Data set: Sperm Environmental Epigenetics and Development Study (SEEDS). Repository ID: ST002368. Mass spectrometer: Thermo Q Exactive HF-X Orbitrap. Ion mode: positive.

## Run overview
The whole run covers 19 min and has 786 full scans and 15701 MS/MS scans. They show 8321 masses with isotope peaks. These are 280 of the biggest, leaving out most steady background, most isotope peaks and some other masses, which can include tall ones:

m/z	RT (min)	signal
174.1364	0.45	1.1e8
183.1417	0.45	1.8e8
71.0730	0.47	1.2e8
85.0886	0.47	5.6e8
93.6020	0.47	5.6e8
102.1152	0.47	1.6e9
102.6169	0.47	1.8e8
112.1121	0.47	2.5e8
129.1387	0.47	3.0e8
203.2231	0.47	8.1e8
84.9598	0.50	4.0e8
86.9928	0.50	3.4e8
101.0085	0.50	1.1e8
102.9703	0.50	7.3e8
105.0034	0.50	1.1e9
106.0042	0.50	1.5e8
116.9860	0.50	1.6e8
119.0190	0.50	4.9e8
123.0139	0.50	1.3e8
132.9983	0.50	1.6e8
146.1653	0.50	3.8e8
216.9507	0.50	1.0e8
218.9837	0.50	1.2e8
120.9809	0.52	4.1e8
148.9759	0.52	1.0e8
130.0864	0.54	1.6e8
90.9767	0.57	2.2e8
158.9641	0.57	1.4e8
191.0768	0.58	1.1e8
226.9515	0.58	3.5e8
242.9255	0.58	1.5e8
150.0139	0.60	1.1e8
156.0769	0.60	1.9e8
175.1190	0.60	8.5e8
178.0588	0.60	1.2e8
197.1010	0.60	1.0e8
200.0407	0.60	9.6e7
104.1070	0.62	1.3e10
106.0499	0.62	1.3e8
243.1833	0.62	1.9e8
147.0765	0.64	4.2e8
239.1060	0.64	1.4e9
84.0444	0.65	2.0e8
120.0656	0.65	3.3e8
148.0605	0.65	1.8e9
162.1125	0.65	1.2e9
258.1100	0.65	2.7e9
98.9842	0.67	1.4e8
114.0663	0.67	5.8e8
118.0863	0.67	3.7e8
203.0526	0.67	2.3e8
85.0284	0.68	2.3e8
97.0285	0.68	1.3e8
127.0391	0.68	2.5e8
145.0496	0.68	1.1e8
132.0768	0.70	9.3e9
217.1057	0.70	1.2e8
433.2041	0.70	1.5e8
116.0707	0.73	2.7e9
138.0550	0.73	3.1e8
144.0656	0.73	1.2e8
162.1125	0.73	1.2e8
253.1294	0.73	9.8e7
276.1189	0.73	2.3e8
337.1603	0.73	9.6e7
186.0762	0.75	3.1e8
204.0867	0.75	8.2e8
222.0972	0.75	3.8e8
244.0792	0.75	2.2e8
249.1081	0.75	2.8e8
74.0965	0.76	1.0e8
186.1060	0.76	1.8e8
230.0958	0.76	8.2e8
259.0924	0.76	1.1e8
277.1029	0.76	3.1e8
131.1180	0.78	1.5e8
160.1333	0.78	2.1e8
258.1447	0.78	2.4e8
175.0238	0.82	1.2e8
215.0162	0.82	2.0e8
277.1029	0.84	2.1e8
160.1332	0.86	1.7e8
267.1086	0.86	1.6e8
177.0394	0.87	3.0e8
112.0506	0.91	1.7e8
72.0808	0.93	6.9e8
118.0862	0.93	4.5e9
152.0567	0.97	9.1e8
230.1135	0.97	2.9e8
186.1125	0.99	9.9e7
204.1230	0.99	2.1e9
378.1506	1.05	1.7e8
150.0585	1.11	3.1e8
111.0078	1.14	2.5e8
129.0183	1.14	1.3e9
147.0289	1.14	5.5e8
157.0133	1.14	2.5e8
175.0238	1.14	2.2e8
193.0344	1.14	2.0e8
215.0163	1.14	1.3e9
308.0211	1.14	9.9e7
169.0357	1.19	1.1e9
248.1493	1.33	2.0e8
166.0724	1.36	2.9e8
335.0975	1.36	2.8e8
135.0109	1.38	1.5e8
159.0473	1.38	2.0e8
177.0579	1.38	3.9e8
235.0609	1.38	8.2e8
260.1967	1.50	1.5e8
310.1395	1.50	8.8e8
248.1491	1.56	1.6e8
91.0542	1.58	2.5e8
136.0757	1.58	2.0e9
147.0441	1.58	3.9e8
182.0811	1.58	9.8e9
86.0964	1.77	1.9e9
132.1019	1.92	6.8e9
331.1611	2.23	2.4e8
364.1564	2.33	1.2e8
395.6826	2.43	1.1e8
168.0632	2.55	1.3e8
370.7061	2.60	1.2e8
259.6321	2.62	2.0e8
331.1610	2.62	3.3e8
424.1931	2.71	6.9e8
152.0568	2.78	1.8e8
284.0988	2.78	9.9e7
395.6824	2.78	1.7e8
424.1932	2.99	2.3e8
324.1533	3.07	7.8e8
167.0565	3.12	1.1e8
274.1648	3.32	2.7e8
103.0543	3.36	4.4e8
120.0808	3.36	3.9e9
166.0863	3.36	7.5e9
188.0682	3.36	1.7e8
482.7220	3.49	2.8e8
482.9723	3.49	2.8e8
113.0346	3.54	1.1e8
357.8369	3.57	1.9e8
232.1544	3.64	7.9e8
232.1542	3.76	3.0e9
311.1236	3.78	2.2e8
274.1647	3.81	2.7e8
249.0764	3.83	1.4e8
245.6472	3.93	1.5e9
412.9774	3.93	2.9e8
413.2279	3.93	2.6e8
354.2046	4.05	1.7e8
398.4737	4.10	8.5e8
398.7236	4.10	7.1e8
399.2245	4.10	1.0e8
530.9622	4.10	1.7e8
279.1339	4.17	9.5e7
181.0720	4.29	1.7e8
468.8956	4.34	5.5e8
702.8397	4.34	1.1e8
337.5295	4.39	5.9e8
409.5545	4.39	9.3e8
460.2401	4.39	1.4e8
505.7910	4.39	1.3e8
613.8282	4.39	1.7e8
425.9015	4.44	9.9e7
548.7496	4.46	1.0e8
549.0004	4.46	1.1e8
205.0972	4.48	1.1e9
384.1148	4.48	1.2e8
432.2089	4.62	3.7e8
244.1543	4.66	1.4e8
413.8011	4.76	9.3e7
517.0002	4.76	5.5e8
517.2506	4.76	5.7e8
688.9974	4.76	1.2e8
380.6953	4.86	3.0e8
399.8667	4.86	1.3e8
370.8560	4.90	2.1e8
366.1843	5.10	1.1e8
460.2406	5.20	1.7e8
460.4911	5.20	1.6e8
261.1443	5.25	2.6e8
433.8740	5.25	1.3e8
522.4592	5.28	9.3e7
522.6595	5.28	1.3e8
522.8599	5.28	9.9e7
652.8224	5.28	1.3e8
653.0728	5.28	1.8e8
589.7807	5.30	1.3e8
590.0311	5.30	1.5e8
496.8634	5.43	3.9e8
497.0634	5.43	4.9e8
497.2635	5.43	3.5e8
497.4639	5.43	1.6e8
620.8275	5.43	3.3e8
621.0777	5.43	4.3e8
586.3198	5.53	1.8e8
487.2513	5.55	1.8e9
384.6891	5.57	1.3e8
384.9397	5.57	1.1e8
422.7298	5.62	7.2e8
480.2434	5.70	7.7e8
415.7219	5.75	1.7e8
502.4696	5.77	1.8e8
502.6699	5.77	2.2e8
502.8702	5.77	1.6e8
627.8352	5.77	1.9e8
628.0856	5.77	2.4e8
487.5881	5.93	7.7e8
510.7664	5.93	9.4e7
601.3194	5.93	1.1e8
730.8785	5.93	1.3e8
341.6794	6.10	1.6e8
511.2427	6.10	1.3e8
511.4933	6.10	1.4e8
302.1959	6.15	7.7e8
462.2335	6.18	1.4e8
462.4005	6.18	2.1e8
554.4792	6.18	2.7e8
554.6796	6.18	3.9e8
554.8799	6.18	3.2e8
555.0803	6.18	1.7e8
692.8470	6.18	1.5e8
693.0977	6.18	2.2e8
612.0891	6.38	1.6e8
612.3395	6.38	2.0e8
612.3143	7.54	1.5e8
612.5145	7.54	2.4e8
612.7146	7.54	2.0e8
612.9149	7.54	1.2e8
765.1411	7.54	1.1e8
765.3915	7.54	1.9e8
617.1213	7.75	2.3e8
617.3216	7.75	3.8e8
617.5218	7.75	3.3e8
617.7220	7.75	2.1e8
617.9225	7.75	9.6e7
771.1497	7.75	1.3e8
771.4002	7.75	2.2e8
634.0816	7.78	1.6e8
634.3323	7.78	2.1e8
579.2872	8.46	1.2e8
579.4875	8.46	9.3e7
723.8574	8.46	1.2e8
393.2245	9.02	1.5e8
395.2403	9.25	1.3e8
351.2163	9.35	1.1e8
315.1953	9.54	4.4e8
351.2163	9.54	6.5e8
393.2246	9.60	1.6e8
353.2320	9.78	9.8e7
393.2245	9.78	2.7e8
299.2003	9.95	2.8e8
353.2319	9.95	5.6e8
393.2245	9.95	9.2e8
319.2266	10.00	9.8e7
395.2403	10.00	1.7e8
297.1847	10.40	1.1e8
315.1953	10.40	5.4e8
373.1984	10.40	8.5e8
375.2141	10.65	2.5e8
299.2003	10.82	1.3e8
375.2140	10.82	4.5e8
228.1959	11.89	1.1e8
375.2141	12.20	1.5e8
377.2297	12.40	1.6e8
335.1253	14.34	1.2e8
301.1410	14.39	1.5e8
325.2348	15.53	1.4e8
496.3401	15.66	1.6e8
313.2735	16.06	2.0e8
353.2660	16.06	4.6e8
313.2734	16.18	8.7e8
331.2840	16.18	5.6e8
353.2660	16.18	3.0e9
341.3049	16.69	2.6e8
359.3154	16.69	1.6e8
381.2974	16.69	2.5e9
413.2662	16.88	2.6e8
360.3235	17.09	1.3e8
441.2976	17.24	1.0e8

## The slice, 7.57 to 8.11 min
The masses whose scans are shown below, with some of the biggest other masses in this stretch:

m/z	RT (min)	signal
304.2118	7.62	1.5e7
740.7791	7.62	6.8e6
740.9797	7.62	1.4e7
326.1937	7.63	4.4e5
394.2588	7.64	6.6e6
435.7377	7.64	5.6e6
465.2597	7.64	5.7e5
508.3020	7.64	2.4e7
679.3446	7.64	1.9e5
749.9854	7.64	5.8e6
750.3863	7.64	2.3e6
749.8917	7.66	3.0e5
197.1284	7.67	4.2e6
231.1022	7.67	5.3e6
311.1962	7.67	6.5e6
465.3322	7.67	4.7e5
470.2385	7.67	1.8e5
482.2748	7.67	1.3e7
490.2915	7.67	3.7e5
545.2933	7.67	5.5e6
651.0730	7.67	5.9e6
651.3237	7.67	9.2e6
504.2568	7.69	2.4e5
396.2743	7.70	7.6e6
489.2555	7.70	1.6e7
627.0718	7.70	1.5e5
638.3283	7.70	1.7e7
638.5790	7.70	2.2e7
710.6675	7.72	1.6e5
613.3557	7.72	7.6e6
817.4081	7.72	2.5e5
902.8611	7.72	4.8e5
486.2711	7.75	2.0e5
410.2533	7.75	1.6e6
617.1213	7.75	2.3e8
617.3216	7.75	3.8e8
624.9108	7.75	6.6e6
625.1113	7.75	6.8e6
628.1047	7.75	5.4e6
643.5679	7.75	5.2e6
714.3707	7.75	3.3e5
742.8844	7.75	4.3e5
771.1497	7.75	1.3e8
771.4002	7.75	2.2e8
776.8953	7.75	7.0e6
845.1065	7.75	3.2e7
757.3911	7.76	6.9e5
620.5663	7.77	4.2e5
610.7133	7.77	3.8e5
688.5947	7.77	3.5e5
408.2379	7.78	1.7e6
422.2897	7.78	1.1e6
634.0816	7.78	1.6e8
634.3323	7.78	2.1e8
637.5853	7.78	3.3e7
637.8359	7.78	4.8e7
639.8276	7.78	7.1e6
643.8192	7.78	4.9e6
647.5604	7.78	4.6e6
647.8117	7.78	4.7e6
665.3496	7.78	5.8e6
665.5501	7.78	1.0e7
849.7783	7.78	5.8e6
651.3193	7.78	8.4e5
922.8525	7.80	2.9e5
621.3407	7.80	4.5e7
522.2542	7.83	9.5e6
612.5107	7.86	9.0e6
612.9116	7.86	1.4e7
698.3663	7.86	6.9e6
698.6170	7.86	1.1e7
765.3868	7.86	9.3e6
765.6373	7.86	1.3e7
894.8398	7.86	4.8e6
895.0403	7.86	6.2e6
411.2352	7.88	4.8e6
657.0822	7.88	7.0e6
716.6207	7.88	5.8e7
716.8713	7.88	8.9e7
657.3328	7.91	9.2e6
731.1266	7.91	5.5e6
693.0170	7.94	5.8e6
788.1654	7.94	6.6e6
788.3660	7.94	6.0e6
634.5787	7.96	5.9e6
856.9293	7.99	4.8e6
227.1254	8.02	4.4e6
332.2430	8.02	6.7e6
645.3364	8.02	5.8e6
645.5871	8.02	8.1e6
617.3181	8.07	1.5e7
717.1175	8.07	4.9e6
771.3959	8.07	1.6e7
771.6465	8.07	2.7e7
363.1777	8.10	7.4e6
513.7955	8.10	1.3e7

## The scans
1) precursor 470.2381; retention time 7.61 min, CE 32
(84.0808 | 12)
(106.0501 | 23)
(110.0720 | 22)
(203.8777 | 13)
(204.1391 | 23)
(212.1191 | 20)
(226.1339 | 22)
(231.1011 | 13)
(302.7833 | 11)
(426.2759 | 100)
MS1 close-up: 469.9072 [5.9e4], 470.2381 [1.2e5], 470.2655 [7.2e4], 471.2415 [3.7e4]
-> By mass alone: 106.0501 C3H8NO3+, 84.0808 C5H10N+. Formula: undetermined. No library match. The spectrum may be mixed.

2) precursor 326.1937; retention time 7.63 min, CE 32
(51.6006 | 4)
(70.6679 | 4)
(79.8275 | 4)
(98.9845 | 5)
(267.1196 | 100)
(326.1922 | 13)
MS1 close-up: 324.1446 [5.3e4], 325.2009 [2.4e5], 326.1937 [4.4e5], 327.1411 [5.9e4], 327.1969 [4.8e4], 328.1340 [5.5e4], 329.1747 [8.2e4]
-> Tentatively the lipid CAR 8:0;O (C15H29NO5, [M+Na]+). Estimated probability 0.52.
Fragment ions:
  267.1196 = C12H20NaO5+
  326.1922 = precursor

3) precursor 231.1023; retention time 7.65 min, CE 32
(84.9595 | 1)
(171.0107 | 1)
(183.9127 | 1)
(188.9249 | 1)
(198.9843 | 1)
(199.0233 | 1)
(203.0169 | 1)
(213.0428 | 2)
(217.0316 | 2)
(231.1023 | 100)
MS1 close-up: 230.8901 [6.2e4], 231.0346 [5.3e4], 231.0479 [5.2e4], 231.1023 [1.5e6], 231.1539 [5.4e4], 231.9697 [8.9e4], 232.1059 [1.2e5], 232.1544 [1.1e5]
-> Ion formula C14H15O3+; adduct and structure open. A better scan would help confirm this.

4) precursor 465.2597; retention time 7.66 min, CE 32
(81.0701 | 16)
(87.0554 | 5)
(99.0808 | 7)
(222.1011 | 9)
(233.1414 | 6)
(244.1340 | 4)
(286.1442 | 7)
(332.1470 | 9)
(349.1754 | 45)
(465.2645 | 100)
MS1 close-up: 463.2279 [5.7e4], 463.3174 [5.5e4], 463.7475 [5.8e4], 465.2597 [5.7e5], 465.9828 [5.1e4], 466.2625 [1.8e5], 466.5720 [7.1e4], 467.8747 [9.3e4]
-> By mass alone: 99.0808 C6H11O+, 87.0554 C3H7N2O+, 81.0701 C6H9+. Formula: undetermined. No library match.

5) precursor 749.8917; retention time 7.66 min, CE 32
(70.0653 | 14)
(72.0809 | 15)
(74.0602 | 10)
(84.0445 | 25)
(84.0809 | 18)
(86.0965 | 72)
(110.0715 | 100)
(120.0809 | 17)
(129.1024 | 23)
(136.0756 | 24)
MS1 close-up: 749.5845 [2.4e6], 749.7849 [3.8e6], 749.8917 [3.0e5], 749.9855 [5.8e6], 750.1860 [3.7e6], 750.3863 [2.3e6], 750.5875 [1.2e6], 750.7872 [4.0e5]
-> By mass alone: 136.0756 C8H10NO+, 129.1024 C6H13N2O+, 120.0809 C8H10N+, 110.0715 C5H8N3+, 86.0965 C5H12N+, 84.0809 C5H10N+, 84.0445 C4H6NO+, 74.0602 C3H8NO+, 72.0809 C4H10N+, 70.0653 C4H8N+. Possible markers: 136.0756 (tyrosine immonium), 120.0809 (phenylalanine immonium), 110.0715 (histidine immonium). Formula: undetermined. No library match. The spectrum may be mixed.

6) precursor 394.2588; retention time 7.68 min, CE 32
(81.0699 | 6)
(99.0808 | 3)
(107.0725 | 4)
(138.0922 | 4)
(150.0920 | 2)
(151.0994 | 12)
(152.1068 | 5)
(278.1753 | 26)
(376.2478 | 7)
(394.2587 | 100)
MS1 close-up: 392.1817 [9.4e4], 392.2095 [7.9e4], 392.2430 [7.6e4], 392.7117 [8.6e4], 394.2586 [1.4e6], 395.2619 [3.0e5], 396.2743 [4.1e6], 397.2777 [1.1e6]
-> Ion formula C22H36NO5+; adduct and structure open. Estimated probability 0.99.
Fragment ions:
  81.0699 = C6H9+
  99.0808 = C6H11O+
  107.0725 = C7H9N+•
  138.0922 = C8H12NO+
  150.0920 = C9H12NO+
  151.0994 = C9H13NO+•
  152.1068 = C9H14NO+
  278.1753 = C16H24NO3+
  376.2478 = C22H34NO4+
  394.2587 = precursor

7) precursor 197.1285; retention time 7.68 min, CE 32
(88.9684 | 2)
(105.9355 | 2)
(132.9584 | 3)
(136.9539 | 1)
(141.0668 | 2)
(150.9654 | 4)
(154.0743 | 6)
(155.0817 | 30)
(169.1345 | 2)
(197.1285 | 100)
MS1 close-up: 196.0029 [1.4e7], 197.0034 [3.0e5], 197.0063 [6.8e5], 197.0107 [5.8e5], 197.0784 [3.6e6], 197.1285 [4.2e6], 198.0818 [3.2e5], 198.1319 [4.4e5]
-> Likely formula C10H16N2O2 ([M+H]+, ion C10H17N2O2+). Estimated probability 0.89. The spectrum may be mixed.
Fragment ions:
  141.0668 = C6H9N2O2+
  154.0743 = C7H10N2O2+•
  155.0817 = C7H11N2O2+
  169.1345 = C9H17N2O+
  197.1285 = precursor

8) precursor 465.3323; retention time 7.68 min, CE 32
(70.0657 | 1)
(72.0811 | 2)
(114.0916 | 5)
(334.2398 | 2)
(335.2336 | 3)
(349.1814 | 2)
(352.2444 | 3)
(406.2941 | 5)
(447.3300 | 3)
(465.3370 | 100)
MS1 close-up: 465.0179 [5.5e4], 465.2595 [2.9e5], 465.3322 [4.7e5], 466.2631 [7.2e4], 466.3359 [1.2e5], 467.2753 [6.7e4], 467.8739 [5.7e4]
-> By mass alone: 114.0916 C6H12NO+, 72.0811 C4H10N+, 70.0657 C4H8N+. Possible markers: 70.0657 (proline immonium). Formula: undetermined. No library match.

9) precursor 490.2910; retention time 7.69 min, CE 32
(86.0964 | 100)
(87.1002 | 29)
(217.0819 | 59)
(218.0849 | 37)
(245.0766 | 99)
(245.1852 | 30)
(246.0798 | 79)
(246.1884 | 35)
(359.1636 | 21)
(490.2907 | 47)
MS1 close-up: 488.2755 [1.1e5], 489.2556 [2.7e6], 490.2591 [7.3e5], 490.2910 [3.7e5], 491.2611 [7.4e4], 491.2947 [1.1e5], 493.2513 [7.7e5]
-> Best ion formula, uncertain: C26H40N3O6+. Estimated probability 0.82. The spectrum may be mixed.
Fragment ions:
  86.0964 = C5H12N+
  217.0819 = C8H13N2O5+
  218.0849 = C15H10N2+•
  245.0766 = C9H13N2O6+
  245.1852 = C12H25N2O3+
  246.0798 = C16H10N2O+•
  490.2907 = precursor

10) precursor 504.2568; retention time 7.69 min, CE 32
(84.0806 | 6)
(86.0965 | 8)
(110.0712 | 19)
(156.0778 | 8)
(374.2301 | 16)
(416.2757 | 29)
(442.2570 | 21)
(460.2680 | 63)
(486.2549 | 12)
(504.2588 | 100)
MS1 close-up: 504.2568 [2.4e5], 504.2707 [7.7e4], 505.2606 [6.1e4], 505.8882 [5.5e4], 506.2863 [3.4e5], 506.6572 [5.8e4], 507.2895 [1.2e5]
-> Likely formula C25H39NO8 ([M+Na]+, ion C25H39NNaO8+). This ion alone may not settle the call. Estimated probability 0.78.
Fragment ions:
  84.0806 = C5H10N+
  86.0965 = C5H12N+
  156.0778 = C9H11NNa+
  374.2301 = C20H33NNaO4+
  442.2570 = C24H37NNaO5+
  460.2680 = C24H39NNaO6+
  504.2588 = precursor

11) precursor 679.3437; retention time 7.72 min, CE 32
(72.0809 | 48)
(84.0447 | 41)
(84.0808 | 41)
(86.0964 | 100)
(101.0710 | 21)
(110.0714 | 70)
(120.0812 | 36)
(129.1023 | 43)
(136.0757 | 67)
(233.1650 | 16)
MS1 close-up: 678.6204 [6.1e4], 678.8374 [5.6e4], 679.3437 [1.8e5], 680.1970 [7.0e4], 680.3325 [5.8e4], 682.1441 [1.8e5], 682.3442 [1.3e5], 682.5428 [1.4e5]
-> By mass alone: 136.0757 C8H10NO+, 129.1023 C6H13N2O+, 120.0812 C8H10N+, 110.0714 C5H8N3+, 101.0710 C4H9N2O+, 86.0964 C5H12N+, 84.0808 C5H10N+, 84.0447 C4H6NO+, 72.0809 C4H10N+. Possible markers: 136.0757 (tyrosine immonium), 120.0812 (phenylalanine immonium), 110.0714 (histidine immonium). Formula: undetermined. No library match.

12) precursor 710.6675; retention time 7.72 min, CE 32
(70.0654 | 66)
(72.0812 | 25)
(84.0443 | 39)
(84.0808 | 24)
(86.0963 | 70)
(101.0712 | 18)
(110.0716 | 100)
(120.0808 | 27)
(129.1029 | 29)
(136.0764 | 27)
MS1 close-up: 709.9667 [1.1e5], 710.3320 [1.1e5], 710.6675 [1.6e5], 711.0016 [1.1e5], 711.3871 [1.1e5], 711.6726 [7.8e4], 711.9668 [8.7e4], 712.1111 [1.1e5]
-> By mass alone: 136.0764 C8H10NO+, 129.1029 C6H13N2O+, 120.0808 C8H10N+, 110.0716 C5H8N3+, 101.0712 C4H9N2O+, 86.0963 C5H12N+, 84.0808 C5H10N+, 84.0443 C4H6NO+, 72.0812 C4H10N+, 70.0654 C4H8N+. Possible markers: 136.0764 (tyrosine immonium), 120.0808 (phenylalanine immonium), 110.0716 (histidine immonium). Formula: undetermined. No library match. The spectrum may be mixed.

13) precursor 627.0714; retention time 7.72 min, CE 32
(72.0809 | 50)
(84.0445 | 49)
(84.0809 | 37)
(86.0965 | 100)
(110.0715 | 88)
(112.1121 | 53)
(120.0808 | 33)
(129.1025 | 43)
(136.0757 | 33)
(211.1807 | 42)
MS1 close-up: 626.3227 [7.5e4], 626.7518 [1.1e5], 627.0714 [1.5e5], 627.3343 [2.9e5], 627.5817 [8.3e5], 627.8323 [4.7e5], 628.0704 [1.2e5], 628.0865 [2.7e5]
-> By mass alone: 136.0757 C8H10NO+, 129.1025 C6H13N2O+, 120.0808 C8H10N+, 112.1121 C7H14N+, 110.0715 C5H8N3+, 86.0965 C5H12N+, 84.0809 C5H10N+, 84.0445 C4H6NO+, 72.0809 C4H10N+. Possible markers: 136.0757 (tyrosine immonium), 120.0808 (phenylalanine immonium), 110.0715 (histidine immonium). Formula: undetermined. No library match. The spectrum may be mixed.

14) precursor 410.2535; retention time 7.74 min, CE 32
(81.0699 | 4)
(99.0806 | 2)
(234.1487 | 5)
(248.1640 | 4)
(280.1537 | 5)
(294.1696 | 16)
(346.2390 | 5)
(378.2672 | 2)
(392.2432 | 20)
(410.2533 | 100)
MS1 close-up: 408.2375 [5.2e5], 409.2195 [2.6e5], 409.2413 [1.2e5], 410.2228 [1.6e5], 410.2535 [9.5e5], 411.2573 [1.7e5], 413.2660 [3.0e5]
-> Ion formula C22H36NO6+; adduct and structure open. Estimated probability 0.99.
Fragment ions:
  81.0699 = C6H9+
  99.0806 = C6H11O+
  234.1487 = C14H20NO2+
  248.1640 = C15H22NO2+
  280.1537 = C15H22NO4+
  294.1696 = C16H24NO4+
  346.2390 = C21H32NO3+
  392.2432 = C22H34NO5+
  410.2533 = precursor

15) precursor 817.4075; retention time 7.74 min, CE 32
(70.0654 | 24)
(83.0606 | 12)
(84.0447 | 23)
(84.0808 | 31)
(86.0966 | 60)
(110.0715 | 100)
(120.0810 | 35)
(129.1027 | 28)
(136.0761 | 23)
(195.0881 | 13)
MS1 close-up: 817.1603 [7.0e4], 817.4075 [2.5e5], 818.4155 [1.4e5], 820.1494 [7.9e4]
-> By mass alone: 136.0761 C8H10NO+, 129.1027 C6H13N2O+, 120.0810 C8H10N+, 110.0715 C5H8N3+, 86.0966 C5H12N+, 84.0808 C5H10N+, 84.0447 C4H6NO+, 83.0606 C4H7N2+, 70.0654 C4H8N+. Possible markers: 136.0761 (tyrosine immonium), 120.0810 (phenylalanine immonium), 110.0715 (histidine immonium). Formula: undetermined. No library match.

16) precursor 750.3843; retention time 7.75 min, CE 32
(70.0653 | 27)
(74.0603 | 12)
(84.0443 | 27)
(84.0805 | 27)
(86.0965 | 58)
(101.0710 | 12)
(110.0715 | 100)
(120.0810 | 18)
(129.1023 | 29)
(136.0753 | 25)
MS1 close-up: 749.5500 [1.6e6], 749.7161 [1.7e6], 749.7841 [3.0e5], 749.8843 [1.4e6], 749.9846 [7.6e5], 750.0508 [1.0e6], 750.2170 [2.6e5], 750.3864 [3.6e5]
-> By mass alone: 129.1023 C6H13N2O+, 120.0810 C8H10N+, 110.0715 C5H8N3+, 101.0710 C4H9N2O+, 86.0965 C5H12N+, 84.0805 C5H10N+, 84.0443 C4H6NO+, 74.0603 C3H8NO+, 70.0653 C4H8N+. Possible markers: 120.0810 (phenylalanine immonium), 110.0715 (histidine immonium), 86.0965 (leucine or isoleucine immonium). Formula: undetermined. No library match. The spectrum may be mixed.

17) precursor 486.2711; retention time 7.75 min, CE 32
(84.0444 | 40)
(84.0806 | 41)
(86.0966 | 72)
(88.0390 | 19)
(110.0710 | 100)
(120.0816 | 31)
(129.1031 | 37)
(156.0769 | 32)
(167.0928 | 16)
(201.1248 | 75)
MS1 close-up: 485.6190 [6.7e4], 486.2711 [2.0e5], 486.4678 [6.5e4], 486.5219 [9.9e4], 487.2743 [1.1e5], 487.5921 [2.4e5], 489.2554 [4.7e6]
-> By mass alone: 167.0928 C7H11N4O+, 156.0769 C6H10N3O2+, 110.0710 C5H8N3+, 88.0390 C3H6NO2+, 86.0966 C5H12N+, 84.0806 C5H10N+, 84.0444 C4H6NO+. Possible markers: 110.0710 (histidine immonium), 86.0966 (leucine or isoleucine immonium), 84.0806 (lysine or pipecolate immonium). Formula: undetermined. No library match. The spectrum may be mixed.

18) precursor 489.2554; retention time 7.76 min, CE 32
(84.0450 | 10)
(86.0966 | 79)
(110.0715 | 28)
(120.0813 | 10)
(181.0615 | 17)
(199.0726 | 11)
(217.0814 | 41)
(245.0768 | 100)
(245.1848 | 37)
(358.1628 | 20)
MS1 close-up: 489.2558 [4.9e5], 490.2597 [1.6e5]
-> Likely formula C21H36N4O9 ([M+H]+, ion C21H37N4O9+). Estimated probability 0.99. Likely class: Polypeptides.
Fragment ions:
  84.0450 = C4H6NO+
  86.0966 = C5H12N+
  110.0715 = C5H8N3+
  120.0813 = C8H10N+
  181.0615 = C8H9N2O3+
  217.0814 = C8H13N2O5+
  245.0768 = C9H13N2O6+

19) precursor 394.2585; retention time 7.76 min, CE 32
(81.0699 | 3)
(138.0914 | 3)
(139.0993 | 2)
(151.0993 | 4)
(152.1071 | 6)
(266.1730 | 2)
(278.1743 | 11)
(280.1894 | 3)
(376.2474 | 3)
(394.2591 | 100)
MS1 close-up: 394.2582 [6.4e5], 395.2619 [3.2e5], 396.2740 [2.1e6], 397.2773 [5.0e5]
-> Ion formula C22H36NO5+; adduct and structure open. Estimated probability 0.99.
Fragment ions:
  81.0699 = C6H9+
  138.0914 = C8H12NO+
  151.0993 = C9H13NO+•
  152.1071 = C9H14NO+
  278.1743 = C16H24NO3+
  376.2474 = C22H34NO4+
  394.2591 = precursor

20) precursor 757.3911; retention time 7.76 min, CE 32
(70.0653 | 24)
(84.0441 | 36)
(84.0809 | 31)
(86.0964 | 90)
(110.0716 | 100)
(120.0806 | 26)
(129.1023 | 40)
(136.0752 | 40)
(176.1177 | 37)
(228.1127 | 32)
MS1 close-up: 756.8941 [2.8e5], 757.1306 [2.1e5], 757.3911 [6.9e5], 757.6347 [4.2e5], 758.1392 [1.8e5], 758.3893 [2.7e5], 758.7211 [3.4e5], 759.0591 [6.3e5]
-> By mass alone: 129.1023 C6H13N2O+, 120.0806 C8H10N+, 110.0716 C5H8N3+, 86.0964 C5H12N+, 84.0809 C5H10N+, 84.0441 C4H6NO+, 70.0653 C4H8N+. Possible markers: 120.0806 (phenylalanine immonium), 110.0716 (histidine immonium), 86.0964 (leucine or isoleucine immonium). Formula: undetermined. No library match. The spectrum may be mixed.

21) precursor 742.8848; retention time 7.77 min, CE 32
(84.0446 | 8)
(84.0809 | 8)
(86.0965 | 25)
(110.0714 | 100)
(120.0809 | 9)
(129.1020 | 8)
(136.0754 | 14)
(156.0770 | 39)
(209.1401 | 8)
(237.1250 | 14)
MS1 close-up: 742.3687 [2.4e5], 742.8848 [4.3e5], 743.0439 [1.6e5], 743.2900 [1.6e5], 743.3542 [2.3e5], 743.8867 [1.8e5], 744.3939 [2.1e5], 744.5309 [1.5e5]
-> By mass alone: 156.0770 C6H10N3O2+, 136.0754 C8H10NO+, 129.1020 C6H13N2O+, 120.0809 C8H10N+, 110.0714 C5H8N3+, 86.0965 C5H12N+, 84.0809 C5H10N+, 84.0446 C4H6NO+. Possible markers: 110.0714 (histidine immonium), 86.0965 (leucine or isoleucine immonium). Formula: undetermined. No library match. The spectrum may be mixed.

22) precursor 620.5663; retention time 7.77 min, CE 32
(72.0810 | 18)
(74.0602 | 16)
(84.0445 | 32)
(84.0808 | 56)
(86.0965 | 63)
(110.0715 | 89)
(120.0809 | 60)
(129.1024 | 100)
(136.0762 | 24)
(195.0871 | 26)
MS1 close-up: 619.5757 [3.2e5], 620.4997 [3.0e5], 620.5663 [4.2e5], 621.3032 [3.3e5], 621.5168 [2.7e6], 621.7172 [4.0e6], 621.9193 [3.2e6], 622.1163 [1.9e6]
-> By mass alone: 136.0762 C8H10NO+, 129.1024 C6H13N2O+, 120.0809 C8H10N+, 110.0715 C5H8N3+, 86.0965 C5H12N+, 84.0808 C5H10N+, 84.0445 C4H6NO+, 74.0602 C3H8NO+, 72.0810 C4H10N+. Possible markers: 136.0762 (tyrosine immonium), 120.0809 (phenylalanine immonium), 110.0715 (histidine immonium). Formula: undetermined. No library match. The spectrum may be mixed.

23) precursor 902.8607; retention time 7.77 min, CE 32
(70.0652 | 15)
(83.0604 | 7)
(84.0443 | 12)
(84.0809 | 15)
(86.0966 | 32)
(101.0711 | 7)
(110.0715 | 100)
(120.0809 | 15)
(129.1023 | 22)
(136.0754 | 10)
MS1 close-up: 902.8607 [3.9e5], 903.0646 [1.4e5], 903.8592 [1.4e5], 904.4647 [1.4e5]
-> By mass alone: 129.1023 C6H13N2O+, 120.0809 C8H10N+, 110.0715 C5H8N3+, 101.0711 C4H9N2O+, 86.0966 C5H12N+, 84.0809 C5H10N+, 84.0443 C4H6NO+, 83.0604 C4H7N2+, 70.0652 C4H8N+. Possible markers: 120.0809 (phenylalanine immonium), 110.0715 (histidine immonium), 86.0966 (leucine or isoleucine immonium). Formula: undetermined. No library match.

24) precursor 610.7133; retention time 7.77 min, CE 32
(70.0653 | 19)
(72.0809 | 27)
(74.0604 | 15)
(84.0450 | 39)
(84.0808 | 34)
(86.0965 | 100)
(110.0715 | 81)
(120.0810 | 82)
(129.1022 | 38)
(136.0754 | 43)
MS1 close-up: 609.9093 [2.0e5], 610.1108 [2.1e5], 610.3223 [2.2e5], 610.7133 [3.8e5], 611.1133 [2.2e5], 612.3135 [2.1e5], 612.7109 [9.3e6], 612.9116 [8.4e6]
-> By mass alone: 136.0754 C8H10NO+, 129.1022 C6H13N2O+, 120.0810 C8H10N+, 110.0715 C5H8N3+, 86.0965 C5H12N+, 84.0808 C5H10N+, 84.0450 C4H6NO+, 74.0604 C3H8NO+, 72.0809 C4H10N+, 70.0653 C4H8N+. Possible markers: 136.0754 (tyrosine immonium), 120.0810 (phenylalanine immonium), 110.0715 (histidine immonium). Formula: undetermined. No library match. The spectrum may be mixed.

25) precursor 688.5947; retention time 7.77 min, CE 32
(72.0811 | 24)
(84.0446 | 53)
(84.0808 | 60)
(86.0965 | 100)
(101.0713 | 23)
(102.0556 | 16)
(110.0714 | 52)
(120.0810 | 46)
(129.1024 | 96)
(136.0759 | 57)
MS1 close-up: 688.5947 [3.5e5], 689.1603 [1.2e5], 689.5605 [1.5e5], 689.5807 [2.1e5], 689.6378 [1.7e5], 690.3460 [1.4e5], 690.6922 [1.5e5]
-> By mass alone: 136.0759 C8H10NO+, 129.1024 C6H13N2O+, 120.0810 C8H10N+, 110.0714 C5H8N3+, 102.0556 C4H8NO2+, 101.0713 C4H9N2O+, 86.0965 C5H12N+, 84.0808 C5H10N+, 84.0446 C4H6NO+, 72.0811 C4H10N+. Possible markers: 136.0759 (tyrosine immonium), 120.0810 (phenylalanine immonium), 110.0714 (histidine immonium). Formula: undetermined. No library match.

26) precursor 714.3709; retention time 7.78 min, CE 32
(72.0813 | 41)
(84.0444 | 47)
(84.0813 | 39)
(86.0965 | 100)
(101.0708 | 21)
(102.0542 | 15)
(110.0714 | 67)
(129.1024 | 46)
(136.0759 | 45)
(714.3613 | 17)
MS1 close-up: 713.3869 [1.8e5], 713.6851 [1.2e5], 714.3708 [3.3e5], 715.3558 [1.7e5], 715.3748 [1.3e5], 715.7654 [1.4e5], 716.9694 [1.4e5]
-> By mass alone: 136.0759 C8H10NO+, 129.1024 C6H13N2O+, 110.0714 C5H8N3+, 101.0708 C4H9N2O+, 86.0965 C5H12N+, 84.0813 C5H10N+, 84.0444 C4H6NO+, 72.0813 C4H10N+. Possible markers: 136.0759 (tyrosine immonium), 110.0714 (histidine immonium), 86.0965 (leucine or isoleucine immonium). Ranked ion formulas (unconfirmed): C36H52N5O10+ 0.12. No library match.

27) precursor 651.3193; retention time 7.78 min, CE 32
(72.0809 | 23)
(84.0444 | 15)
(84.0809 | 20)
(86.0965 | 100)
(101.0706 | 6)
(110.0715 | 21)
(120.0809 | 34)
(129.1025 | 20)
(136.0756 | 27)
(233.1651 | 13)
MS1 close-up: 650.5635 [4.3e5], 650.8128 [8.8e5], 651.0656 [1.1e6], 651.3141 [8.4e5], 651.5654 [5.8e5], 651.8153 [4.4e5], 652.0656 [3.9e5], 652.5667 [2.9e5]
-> By mass alone: 136.0756 C8H10NO+, 129.1025 C6H13N2O+, 120.0809 C8H10N+, 110.0715 C5H8N3+, 101.0706 C4H9N2O+, 86.0965 C5H12N+, 84.0809 C5H10N+, 84.0444 C4H6NO+, 72.0809 C4H10N+. Possible markers: 136.0756 (tyrosine immonium), 120.0809 (phenylalanine immonium), 110.0715 (histidine immonium). Ranked ion formulas (unconfirmed): C26H47N6O13+ 0.10. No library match. The spectrum may be mixed.

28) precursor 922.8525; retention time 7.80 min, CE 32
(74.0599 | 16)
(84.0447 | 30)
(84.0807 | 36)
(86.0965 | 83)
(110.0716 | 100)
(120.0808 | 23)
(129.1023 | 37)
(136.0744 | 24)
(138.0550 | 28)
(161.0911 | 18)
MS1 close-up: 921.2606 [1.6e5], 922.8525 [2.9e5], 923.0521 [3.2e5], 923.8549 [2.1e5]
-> By mass alone: 138.0550 C7H8NO2+, 129.1023 C6H13N2O+, 120.0808 C8H10N+, 110.0716 C5H8N3+, 86.0965 C5H12N+, 84.0807 C5H10N+, 84.0447 C4H6NO+, 74.0599 C3H8NO+. Possible markers: 120.0808 (phenylalanine immonium), 110.0716 (histidine immonium), 86.0965 (leucine or isoleucine immonium). Formula: undetermined. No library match. The spectrum may be mixed.

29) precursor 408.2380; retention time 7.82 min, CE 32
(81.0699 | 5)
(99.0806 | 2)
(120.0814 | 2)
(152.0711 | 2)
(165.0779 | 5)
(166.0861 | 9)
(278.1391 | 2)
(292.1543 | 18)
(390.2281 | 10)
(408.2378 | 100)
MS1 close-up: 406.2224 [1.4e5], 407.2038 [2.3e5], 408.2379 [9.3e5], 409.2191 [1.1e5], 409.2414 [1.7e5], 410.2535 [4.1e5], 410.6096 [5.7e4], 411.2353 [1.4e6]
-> Ion formula C22H34NO6+; adduct and structure open. Estimated probability 0.99.
Fragment ions:
  81.0699 = C6H9+
  99.0806 = C6H11O+
  120.0814 = C8H10N+
  152.0711 = C8H10NO2+
  165.0779 = C9H11NO2+•
  166.0861 = C9H12NO2+
  278.1391 = C15H20NO4+
  292.1543 = C16H22NO4+
  390.2281 = C22H32NO5+
  408.2378 = precursor

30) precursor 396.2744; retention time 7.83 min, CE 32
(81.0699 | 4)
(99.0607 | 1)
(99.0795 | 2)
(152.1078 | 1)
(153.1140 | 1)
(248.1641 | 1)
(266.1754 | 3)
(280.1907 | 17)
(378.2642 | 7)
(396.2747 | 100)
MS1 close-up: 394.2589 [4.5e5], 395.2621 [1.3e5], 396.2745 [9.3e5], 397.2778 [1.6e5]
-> Best ion formula, uncertain: C22H38NO5+. Estimated probability 0.66.
Fragment ions:
  81.0699 = C6H9+
  152.1078 = C9H14NO+
  248.1641 = C15H22NO2+
  266.1754 = C15H24NO3+
  280.1907 = C16H26NO3+
  378.2642 = C22H36NO4+
  396.2747 = precursor

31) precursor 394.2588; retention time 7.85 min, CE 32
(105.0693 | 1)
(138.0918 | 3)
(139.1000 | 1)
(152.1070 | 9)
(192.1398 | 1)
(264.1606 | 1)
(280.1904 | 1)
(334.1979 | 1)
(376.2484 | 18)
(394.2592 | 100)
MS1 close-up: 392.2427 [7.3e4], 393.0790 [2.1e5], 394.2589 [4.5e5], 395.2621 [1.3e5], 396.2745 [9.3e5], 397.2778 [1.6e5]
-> Ion formula C22H36NO5+; adduct and structure open. Estimated probability 0.99.
Fragment ions:
  105.0693 = C8H9+
  138.0918 = C8H12NO+
  152.1070 = C9H14NO+
  264.1606 = C15H22NO3+
  280.1904 = C16H26NO3+
  376.2484 = C22H34NO4+
  394.2592 = precursor

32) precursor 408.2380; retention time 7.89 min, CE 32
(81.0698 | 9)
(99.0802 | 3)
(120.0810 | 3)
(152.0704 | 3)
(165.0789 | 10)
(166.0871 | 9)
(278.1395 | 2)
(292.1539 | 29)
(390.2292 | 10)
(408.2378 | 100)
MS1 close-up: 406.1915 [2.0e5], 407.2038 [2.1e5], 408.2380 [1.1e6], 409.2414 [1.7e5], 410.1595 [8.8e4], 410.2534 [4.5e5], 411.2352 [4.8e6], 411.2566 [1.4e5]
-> Ion formula C22H34NO6+; adduct and structure open. Estimated probability 0.99.
Fragment ions:
  81.0698 = C6H9+
  99.0802 = C6H11O+
  120.0810 = C8H10N+
  152.0704 = C8H10NO2+
  165.0789 = C9H11NO2+•
  166.0871 = C9H12NO2+
  278.1395 = C15H20NO4+
  292.1539 = C16H22NO4+
  390.2292 = C22H32NO5+
  408.2378 = precursor

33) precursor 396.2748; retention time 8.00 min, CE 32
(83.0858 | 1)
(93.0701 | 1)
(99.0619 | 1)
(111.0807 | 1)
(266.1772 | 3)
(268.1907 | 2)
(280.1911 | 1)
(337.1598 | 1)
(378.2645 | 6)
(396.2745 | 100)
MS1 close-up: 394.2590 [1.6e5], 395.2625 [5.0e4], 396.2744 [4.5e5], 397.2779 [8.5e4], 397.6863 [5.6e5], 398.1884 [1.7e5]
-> Ion formula C22H38NO5+; adduct and structure open. Estimated probability 0.99.
Fragment ions:
  83.0858 = C6H11+
  93.0701 = C7H9+
  111.0807 = C7H11O+
  268.1907 = C15H26NO3+
  280.1911 = C16H26NO3+
  378.2645 = C22H36NO4+
  396.2745 = precursor

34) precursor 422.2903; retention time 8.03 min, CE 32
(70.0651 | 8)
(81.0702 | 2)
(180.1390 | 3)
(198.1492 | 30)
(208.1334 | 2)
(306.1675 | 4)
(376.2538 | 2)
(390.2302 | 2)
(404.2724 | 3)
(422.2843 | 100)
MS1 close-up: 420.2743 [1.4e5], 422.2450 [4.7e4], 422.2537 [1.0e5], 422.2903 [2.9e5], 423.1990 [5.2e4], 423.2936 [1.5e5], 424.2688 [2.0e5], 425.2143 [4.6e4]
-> Ranked ion formulas (unconfirmed): C24H40NO5+ 0.70. Under C24H40NO5+: fragment formulas: 208.1334 C12H18NO2+, 198.1492 C11H20NO2+, 180.1390 C11H18NO+, 81.0702 C6H9+, 70.0651 C4H8N+. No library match.

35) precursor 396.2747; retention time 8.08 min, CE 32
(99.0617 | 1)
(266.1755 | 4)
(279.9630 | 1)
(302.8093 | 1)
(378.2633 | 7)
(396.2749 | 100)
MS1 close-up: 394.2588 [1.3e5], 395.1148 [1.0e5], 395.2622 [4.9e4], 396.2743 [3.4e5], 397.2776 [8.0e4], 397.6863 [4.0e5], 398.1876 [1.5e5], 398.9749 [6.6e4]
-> Ion formula C22H38NO5+; adduct and structure open. Estimated probability 0.97.
Fragment ions:
  266.1755 = C15H24NO3+
  378.2633 = C22H36NO4+
  396.2749 = precursor

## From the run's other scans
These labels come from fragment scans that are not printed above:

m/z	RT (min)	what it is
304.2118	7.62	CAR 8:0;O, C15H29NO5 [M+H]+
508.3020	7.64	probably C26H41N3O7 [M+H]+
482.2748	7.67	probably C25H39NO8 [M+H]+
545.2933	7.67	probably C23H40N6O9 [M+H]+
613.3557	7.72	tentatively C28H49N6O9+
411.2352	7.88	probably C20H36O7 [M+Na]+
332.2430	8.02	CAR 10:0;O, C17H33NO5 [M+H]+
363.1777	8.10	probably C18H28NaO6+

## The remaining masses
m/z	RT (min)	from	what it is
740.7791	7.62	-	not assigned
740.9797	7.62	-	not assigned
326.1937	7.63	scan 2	tentatively CAR 8:0;O, C15H29NO5 [M+Na]+
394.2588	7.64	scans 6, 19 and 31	C22H36NO5+
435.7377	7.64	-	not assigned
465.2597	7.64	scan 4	not assigned
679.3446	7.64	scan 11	not assigned
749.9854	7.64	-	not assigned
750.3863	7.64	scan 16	not assigned
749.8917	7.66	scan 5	not assigned
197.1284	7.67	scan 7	probably C10H16N2O2 [M+H]+ (the spectrum may be mixed)
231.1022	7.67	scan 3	probably C14H15O3+
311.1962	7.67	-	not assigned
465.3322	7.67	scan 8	not assigned
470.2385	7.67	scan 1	not assigned
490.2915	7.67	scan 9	tentatively C26H40N3O6+ (the spectrum may be mixed)
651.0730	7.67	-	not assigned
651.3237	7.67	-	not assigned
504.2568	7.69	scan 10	probably C25H39NO8 [M+Na]+
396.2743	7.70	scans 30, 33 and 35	tentatively C22H38NO5+
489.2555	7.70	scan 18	probably C21H36N4O9 [M+H]+
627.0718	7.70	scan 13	not assigned
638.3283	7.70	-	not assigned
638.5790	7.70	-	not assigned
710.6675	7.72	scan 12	not assigned
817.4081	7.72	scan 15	not assigned
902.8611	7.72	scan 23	not assigned
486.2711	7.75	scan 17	not assigned
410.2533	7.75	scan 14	C22H36NO6+
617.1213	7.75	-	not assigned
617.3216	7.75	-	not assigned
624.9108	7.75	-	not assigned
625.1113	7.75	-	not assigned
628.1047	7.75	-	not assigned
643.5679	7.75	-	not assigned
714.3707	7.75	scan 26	not assigned
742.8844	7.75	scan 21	not assigned
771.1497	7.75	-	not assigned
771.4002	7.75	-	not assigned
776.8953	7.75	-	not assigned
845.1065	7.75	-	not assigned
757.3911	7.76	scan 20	not assigned
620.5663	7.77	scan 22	not assigned
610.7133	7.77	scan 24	not assigned
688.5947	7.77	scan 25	not assigned
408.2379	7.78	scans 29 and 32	C22H34NO6+
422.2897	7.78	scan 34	not assigned
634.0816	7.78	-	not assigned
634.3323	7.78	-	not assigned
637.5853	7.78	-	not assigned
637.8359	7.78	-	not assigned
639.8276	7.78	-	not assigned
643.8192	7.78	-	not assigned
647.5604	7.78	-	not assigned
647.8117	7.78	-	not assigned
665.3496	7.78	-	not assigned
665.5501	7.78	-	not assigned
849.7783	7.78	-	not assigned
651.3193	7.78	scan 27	not assigned
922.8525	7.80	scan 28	not assigned
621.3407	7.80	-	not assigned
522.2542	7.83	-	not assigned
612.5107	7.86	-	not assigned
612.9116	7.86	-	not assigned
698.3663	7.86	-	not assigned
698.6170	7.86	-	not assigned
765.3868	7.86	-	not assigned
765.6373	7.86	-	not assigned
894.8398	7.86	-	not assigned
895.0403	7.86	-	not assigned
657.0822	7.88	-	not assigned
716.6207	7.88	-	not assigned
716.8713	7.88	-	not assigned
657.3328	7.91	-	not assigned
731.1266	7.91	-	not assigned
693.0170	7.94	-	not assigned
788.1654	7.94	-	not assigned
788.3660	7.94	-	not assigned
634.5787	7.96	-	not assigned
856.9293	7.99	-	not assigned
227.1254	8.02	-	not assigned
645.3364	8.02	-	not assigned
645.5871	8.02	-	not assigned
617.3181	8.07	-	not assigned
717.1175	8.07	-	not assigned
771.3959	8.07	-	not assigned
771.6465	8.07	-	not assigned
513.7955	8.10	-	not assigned